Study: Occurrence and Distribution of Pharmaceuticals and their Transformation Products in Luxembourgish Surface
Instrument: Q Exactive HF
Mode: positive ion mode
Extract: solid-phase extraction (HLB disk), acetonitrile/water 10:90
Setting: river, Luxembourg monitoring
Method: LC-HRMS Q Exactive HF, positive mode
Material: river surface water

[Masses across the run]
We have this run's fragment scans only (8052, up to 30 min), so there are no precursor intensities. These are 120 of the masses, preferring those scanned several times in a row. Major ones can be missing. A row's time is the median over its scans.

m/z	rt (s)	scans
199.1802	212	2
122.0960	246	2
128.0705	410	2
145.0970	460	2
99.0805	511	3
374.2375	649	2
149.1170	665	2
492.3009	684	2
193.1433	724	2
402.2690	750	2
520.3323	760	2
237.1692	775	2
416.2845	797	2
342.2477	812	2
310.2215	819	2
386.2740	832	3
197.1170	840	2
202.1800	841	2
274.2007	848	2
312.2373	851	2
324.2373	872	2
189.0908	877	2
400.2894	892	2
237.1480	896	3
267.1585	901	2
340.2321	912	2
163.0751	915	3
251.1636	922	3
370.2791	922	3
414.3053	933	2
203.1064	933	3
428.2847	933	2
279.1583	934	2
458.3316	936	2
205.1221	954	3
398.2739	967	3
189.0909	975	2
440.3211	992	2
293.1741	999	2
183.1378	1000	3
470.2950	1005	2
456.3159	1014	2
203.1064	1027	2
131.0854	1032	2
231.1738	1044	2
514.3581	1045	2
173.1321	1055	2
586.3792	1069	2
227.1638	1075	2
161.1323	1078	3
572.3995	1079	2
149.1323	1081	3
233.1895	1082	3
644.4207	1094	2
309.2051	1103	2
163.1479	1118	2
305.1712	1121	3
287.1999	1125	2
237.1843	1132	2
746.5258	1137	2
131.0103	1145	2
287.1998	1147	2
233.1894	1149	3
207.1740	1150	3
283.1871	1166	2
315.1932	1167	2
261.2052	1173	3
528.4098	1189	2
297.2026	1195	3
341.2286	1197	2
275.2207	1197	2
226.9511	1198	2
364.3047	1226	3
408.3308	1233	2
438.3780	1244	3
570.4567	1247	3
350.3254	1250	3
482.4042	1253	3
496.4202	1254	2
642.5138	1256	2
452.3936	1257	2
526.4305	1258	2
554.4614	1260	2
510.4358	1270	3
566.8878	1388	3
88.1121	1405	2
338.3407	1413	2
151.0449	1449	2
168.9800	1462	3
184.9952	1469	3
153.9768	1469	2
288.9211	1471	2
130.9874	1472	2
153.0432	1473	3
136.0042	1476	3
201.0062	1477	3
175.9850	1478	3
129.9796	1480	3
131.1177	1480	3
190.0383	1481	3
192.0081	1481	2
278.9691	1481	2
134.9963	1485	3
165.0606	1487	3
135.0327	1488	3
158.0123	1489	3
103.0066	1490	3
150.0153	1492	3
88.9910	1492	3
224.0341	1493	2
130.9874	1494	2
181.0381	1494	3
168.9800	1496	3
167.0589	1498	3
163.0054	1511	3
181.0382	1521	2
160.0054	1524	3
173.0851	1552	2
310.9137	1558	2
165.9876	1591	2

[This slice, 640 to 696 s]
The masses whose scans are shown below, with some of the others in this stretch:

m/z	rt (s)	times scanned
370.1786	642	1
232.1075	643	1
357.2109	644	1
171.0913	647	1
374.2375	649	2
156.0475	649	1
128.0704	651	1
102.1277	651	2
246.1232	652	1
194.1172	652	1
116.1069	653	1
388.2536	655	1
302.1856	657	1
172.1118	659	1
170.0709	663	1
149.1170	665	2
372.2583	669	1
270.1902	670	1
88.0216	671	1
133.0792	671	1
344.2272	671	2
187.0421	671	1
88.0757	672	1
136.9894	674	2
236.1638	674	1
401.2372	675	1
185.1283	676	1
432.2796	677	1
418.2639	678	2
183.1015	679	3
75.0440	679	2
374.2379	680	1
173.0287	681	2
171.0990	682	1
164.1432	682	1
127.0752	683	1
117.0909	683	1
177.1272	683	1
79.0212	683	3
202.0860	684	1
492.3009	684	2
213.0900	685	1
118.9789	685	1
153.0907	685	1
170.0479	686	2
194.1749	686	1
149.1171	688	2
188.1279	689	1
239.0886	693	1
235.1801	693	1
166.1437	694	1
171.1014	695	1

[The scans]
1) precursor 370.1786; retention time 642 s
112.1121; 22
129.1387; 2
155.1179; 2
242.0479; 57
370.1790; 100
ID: [M+H]+ of C17H27N3O4S: Amisulpride, CCN1CCCC1CNC(=O)c1cc(S(=O)(=O)CC)c(N)cc1OC. (p = 0.97).
Ranked candidates for C17H27N3O4S [M+H]+: Amisulpride, CCN1CCCC1CNC(=O)c1cc(S(=O)(=O)CC)c(N)cc1OC 0.97; other 0.03
Fragment ions: 370.1790 = C17H28N3O4S+ precursor; 242.0479 = C10H12NO4S+; 112.1121 = C7H14N+

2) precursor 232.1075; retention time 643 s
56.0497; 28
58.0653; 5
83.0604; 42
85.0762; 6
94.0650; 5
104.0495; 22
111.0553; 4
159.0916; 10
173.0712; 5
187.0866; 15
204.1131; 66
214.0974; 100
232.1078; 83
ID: Level 2: 4-Formylaminoantipyrine | C12H13N3O2 | [M+H]+ | Cc1c(NC=O)c(=O)n(-c2ccccc2)n1C.
Fragment ions: 232.1078 = C12H14N3O2+ precursor; 214.0974 = C12H12N3O+ loss of H2O; 204.1131 = C11H14N3O+ loss of CO; 187.0866 = C11H11N2O+ loss of CH3NO; 173.0712 = C10H9N2O+ loss of C2H5NO; 159.0916 = C10H11N2+ loss of C2H3NO2; 111.0553 = C5H7N2O+; 104.0495 = C7H6N+; 94.0650 = C6H8N+; 85.0762 = C4H9N2+; 83.0604 = C4H7N2+; 56.0497 = C3H6N+

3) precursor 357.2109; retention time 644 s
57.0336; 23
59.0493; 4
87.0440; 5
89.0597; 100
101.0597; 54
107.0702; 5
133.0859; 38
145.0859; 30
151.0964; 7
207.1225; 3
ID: Ion C15H33O9+, likely [M+H]+ of C15H32O9; structure open. (p = 0.99).
Ranked candidates for C15H32O9 [M+H]+: 1,3-bis[2-[2-(2-hydroxyethoxy)ethoxy]ethoxy]propan-2-ol, OCCOCCOCCOCC(O)COCCOCCOCCO 0.10; OCCOCCOCCOCCOCC(O)COCCOCCO (in silico) 0.07; other 0.83
Fragment ions: 151.0964 = C6H15O4+; 145.0859 = C7H13O3+; 133.0859 = C6H13O3+; 107.0702 = C4H11O3+; 101.0597 = C5H9O2+; 89.0597 = C4H9O2+; 87.0440 = C4H7O2+; 59.0493 = C3H7O+; 57.0336 = C3H5O+

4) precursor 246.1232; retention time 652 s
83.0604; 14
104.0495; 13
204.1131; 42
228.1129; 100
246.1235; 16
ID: C13H15N3O2, seen as [M+H]+. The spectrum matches 4-Acetamidoantipyrine, CC(=O)Nc1c(C)n(C)n(-c2ccccc2)c1=O (MSI level 2).
Fragment ions: 246.1235 = C13H16N3O2+ precursor; 228.1129 = C13H14N3O+ loss of H2O; 204.1131 = C11H14N3O+ loss of C2H2O; 104.0495 = C7H6N+; 83.0604 = C4H7N2+

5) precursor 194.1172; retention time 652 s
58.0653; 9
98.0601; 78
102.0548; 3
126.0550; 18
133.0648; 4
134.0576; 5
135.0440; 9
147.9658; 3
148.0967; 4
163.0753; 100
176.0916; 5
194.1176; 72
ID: [M+H]+ of C11H15NO2, probably 3,4-Methylenedioxy-N-methylamphetamine (MDMA), CNC(C)Cc1ccc2c(c1)OCO2. (p = 0.79).
Ranked candidates for C11H15NO2 [M+H]+: 3,4-Methylenedioxy-N-methylamphetamine (MDMA), CNC(C)Cc1ccc2c(c1)OCO2 0.79; 1-(1,3-benzodioxol-4-yl)-N-methylpropan-2-amine, CNC(C)Cc1cccc2c1OCO2 0.04; other 0.17
Fragment ions: 194.1176 = C11H16NO2+ precursor; 163.0753 = C10H11O2+ loss of CH5N; 135.0440 = C8H7O2+ methylenedioxybenzyl or methoxybenzoyl; 133.0648 = C9H9O+ loss of C2H7NO; 126.0550 = C6H8NO2+ loss of C5H8; 98.0601 = C5H8NO+ loss of C6H8O; 58.0653 = C3H8N+

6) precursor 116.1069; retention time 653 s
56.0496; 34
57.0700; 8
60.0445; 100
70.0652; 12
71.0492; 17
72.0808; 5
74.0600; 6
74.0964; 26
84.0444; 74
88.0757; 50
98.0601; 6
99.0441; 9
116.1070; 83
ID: The ion is C6H14NO+. (p = 1.00).
Fragment ions: 116.1070 = C6H14NO+ precursor; 88.0757 = C4H10NO+ loss of C2H4; 74.0964 = C4H12N+ loss of C2H2O; 74.0600 = C3H8NO+ loss of C3H6; 72.0808 = C4H10N+ loss of C2H4O; 71.0492 = C4H7O+ loss of C2H7N; 70.0652 = C4H8N+ loss of C2H6O; 60.0445 = C2H6NO+ loss of C4H8; 57.0700 = C4H9+ loss of C2H5NO; 56.0496 = C3H6N+ loss of C3H8O

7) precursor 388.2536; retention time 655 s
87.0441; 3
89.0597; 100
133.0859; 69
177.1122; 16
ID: Octaethylene glycol, OCCOCCOCCOCCOCCOCCOCCOCCO or a close isomer (C16H34O9, [M+NH4]+). (p = 0.93).
Ranked candidates for C16H34O9 [M+NH4]+: Octaethylene glycol, OCCOCCOCCOCCOCCOCCOCCOCCO 0.46; other 0.54
Fragment ions: 177.1122 = C8H17O4+; 133.0859 = C6H13O3+; 89.0597 = C4H9O2+

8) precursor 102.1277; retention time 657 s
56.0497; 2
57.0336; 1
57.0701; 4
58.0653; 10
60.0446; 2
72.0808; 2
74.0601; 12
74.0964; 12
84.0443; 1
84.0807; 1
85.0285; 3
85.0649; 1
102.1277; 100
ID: The ion is C6H16N+. Possibly formed in the source. (p = 1.00).
Fragment ions: 102.1277 = C6H16N+ precursor; 74.0964 = C4H12N+ loss of C2H4; 72.0808 = C4H10N+ loss of C2H6; 58.0653 = C3H8N+ loss of C3H8; 57.0701 = C4H9+ loss of C2H7N

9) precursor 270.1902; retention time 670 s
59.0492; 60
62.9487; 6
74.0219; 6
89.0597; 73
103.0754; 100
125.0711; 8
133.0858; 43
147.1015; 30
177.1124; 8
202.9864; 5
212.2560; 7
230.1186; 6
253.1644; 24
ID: [M+NH4]+ of C11H24O6: 2,5,8,11,14-Pentaoxahexadecan-16-ol, COCCOCCOCCOCCOCCO. (p = 0.92).
Ranked candidates for C11H24O6 [M+NH4]+: 2,5,8,11,14-Pentaoxahexadecan-16-ol, COCCOCCOCCOCCOCCO 0.92; other 0.08
Fragment ions: 253.1644 = C11H25O6+ loss of NH3; 177.1124 = C8H17O4+; 147.1015 = C7H15O3+; 133.0858 = C6H13O3+; 103.0754 = C5H11O2+; 89.0597 = C4H9O2+; 59.0492 = C3H7O+

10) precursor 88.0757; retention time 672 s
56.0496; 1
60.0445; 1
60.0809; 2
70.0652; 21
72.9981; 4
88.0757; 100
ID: The ion is C4H10NO+. (p = 0.92).
Fragment ions: 88.0757 = C4H10NO+ precursor; 70.0652 = C4H8N+ loss of H2O; 60.0809 = C3H10N+ loss of CO; 56.0496 = C3H6N+ loss of CH4O

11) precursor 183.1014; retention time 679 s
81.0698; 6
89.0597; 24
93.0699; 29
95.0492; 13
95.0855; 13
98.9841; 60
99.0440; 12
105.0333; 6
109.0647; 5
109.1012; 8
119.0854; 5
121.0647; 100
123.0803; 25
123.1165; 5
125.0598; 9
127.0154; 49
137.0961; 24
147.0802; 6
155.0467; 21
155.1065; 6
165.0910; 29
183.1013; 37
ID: Ion C10H15O3+, likely [M+H]+ of C10H14O3; structure open. (p = 0.80).
Fragment ions: 183.1013 = C10H15O3+ precursor; 165.0910 = C10H13O2+ loss of H2O; 155.1065 = C9H15O2+ loss of CO; 147.0802 = C10H11O+ loss of 2 H2O; 137.0961 = C9H13O+ loss of CH2O2; 125.0598 = C7H9O2+ loss of C3H6O; 123.0803 = C8H11O+ loss of C2H4O2; 121.0647 = C8H9O+ loss of C2H6O2; 119.0854 = C9H11+ loss of CH2O2 + H2O; 109.1012 = C8H13+ loss of C2H2O3; 109.0647 = C7H9O+ loss of C3H6O2; 105.0333 = C7H5O+; 99.0440 = C5H7O2+ loss of C5H8O; 95.0855 = C7H11+ loss of C3H4O3; 95.0492 = C6H7O+ loss of C4H8O2; 93.0699 = C7H9+ loss of C3H6O3; 89.0597 = C4H9O2+ loss of C6H6O; 81.0698 = C6H9+

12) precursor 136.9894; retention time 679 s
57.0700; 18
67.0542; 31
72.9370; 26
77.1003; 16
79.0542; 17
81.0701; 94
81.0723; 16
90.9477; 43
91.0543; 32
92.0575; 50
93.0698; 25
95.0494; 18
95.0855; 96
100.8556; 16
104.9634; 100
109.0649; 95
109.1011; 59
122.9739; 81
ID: Likely iron adduct ion: FeC2H9O3+. (p = 0.97)

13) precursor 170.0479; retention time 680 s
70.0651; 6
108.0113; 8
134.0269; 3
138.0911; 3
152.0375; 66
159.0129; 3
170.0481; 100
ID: Tentatively 2-(2-hydroxyethylamino)ethanesulfonic acid, O=S(=O)(O)CCNCCO (C4H11NO4S, [M+H]+). (p = 0.58).
Ranked candidates for C4H11NO4S [M+H]+: 2-(2-hydroxyethylamino)ethanesulfonic acid, O=S(=O)(O)CCNCCO 0.58; other 0.42
Fragment ions: 170.0481 = C4H12NO4S+ precursor; 152.0375 = C4H10NO3S+ loss of H2O; 134.0269 = C4H8NO2S+ loss of 2 H2O; 108.0113 = C2H6NO2S+ loss of C2H6O2; 70.0651 = C4H8N+

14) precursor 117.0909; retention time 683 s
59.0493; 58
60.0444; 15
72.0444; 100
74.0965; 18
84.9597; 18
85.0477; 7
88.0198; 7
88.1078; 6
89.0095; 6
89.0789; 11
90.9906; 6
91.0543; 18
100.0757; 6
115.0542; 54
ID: The ion is C6H13O2+.

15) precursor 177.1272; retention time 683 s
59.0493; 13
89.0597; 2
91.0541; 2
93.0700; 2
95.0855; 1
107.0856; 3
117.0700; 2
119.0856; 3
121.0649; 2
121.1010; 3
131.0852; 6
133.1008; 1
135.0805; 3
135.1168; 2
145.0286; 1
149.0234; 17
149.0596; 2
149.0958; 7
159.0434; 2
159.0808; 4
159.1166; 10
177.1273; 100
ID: The ion is C12H17O+. (p = 1.00).
Fragment ions: 177.1273 = C12H17O+ precursor; 159.1166 = C12H15+ loss of H2O; 149.0958 = C10H13O+ loss of C2H4; 135.1168 = C10H15+ loss of C2H2O; 135.0805 = C9H11O+ loss of C3H6; 133.1008 = C10H13+ loss of C2H4O; 131.0852 = C10H11+ loss of C2H6O; 121.1010 = C9H13+ loss of C3H4O; 121.0649 = C8H9O+ loss of C4H8; 119.0856 = C9H11+ loss of C3H6O; 117.0700 = C9H9+ loss of C3H8O; 107.0856 = C8H11+ loss of C4H6O; 95.0855 = C7H11+ loss of C5H6O; 93.0700 = C7H9+ loss of C5H8O; 91.0541 = C7H7+ loss of C5H10O; 59.0493 = C3H7O+

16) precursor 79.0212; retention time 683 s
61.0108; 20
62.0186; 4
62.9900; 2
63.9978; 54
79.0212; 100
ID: [M+H]+ of C2H6OS: Dimethyl sulfoxide, C[S+](C)[O-]. (p = 0.90).
Ranked candidates for C2H6OS [M+H]+: Dimethyl sulfoxide, C[S+](C)[O-] 0.90; other 0.10
Fragment ions: 79.0212 = C2H7OS+ precursor; 61.0108 = C2H5S+ loss of H2O

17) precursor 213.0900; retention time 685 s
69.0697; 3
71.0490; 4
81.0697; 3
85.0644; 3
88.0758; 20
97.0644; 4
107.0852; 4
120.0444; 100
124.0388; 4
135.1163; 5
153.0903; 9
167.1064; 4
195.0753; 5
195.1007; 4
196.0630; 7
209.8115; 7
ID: Fragments with one fitting formula: 135.1163 C10H15+, 88.0758 C4H10NO+. Candidate ion formulas, none certain: C9H14ClN4+ 0.38.

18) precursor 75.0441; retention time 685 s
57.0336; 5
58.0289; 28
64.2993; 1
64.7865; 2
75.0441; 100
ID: Ion C3H7O2+, likely [M+H]+ of C3H6O2; structure open.

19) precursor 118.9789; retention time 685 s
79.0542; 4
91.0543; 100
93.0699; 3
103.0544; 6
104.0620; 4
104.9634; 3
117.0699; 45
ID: Not annotated.

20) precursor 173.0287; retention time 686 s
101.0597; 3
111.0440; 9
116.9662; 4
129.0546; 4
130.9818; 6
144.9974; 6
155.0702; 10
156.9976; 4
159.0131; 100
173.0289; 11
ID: Fragments with one fitting formula: 111.0440 C6H7O2+.

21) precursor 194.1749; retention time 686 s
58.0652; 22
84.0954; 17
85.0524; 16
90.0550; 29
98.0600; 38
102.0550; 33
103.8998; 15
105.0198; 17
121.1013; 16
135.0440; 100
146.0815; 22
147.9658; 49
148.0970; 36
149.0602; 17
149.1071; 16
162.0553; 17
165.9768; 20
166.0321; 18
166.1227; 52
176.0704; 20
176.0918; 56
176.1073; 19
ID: No annotation.

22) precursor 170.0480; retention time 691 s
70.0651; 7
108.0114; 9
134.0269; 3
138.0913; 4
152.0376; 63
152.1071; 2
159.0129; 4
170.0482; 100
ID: Tentatively 2-(2-hydroxyethylamino)ethanesulfonic acid, O=S(=O)(O)CCNCCO (C4H11NO4S, [M+H]+). (p = 0.57).
Ranked candidates for C4H11NO4S [M+H]+: 2-(2-hydroxyethylamino)ethanesulfonic acid, O=S(=O)(O)CCNCCO 0.57; other 0.43
Fragment ions: 170.0482 = C4H12NO4S+ precursor; 152.0376 = C4H10NO3S+ loss of H2O; 108.0114 = C2H6NO2S+ loss of C2H6O2; 70.0651 = C4H8N+

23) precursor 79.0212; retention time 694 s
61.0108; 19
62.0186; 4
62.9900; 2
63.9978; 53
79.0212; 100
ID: [M+H]+ of C2H6OS: Dimethyl sulfoxide, C[S+](C)[O-]. (p = 0.90).
Ranked candidates for C2H6OS [M+H]+: Dimethyl sulfoxide, C[S+](C)[O-] 0.90; other 0.10
Fragment ions: 79.0212 = C2H7OS+ precursor; 61.0108 = C2H5S+ loss of H2O

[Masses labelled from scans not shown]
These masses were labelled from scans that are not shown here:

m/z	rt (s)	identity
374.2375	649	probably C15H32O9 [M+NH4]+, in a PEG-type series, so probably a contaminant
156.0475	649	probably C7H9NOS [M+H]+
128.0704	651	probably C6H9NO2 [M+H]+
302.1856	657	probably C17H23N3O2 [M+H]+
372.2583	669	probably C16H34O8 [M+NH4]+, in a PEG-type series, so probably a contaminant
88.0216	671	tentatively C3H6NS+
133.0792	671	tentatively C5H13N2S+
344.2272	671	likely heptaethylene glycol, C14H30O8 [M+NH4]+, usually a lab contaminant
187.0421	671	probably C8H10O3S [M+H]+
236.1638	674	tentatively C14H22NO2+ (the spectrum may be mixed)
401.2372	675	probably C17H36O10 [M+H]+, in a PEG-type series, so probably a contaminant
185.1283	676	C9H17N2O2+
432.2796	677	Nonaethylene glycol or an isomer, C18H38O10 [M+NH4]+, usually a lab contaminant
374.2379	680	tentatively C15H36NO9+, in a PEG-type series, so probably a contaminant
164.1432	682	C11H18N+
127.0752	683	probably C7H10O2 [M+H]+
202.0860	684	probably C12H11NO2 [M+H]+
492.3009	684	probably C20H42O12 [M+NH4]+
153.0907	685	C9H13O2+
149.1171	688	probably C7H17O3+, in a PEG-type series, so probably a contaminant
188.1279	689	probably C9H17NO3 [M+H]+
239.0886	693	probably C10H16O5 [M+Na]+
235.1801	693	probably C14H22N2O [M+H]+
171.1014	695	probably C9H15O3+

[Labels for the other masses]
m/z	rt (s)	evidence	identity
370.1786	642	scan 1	Amisulpride, C17H27N3O4S [M+H]+
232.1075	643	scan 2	putatively 4-Formylaminoantipyrine, C12H13N3O2 [M+H]+
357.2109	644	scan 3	probably C15H32O9 [M+H]+, in a PEG-type series, so probably a contaminant
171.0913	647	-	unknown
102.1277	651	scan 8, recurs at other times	C6H16N+ (perhaps background, or a peak's tail)
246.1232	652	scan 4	putatively 4-Acetamidoantipyrine, C13H15N3O2 [M+H]+
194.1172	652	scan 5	likely 3,4-Methylenedioxy-N-methylamphetamine (MDMA), C11H15NO2 [M+H]+
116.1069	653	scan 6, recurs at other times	C6H14NO+ (perhaps background, or a peak's tail)
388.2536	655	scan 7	Octaethylene glycol or an isomer, C16H34O9 [M+NH4]+, usually a lab contaminant
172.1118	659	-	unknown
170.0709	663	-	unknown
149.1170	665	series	probably a PEG-type polymer or detergent, one of a series with steps of C2H4O
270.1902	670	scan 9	2,5,8,11,14-Pentaoxahexadecan-16-ol, C11H24O6 [M+NH4]+, usually a lab contaminant
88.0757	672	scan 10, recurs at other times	C4H10NO+ (perhaps background, or a peak's tail)
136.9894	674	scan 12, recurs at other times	probably an iron adduct ion (perhaps background, or a peak's tail)
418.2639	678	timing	probably [M+NH4]+ of the molecule that gives 401.2372 (C17H36O10), in a PEG-type series, so probably a contaminant
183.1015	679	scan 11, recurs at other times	probably C10H14O3 [M+H]+ (perhaps background, or a peak's tail)
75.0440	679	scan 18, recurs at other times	probably C3H6O2 [M+H]+ (perhaps background, or a peak's tail)
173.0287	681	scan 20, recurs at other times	unknown (perhaps background, or a peak's tail)
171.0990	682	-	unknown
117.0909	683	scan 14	probably C6H13O2+
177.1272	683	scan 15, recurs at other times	C12H17O+ (perhaps background, or a peak's tail)
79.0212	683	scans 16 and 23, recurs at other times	Dimethyl sulfoxide, C2H6OS [M+H]+, usually a lab contaminant (perhaps background, or a peak's tail)
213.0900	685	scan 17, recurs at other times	unknown (perhaps background, or a peak's tail)
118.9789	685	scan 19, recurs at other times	unknown (perhaps background, or a peak's tail)
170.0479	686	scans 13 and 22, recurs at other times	tentatively 2-(2-hydroxyethylamino)ethanesulfonic acid, C4H11NO4S [M+H]+ (perhaps background, or a peak's tail)
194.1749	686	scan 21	unknown
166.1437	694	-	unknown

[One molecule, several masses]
- At 675 s, 2 masses probably come from one molecule, C17H36O10, in a PEG-type series, so probably a contaminant: 401.2372 [M+H]+ and 418.2639 [M+NH4]+.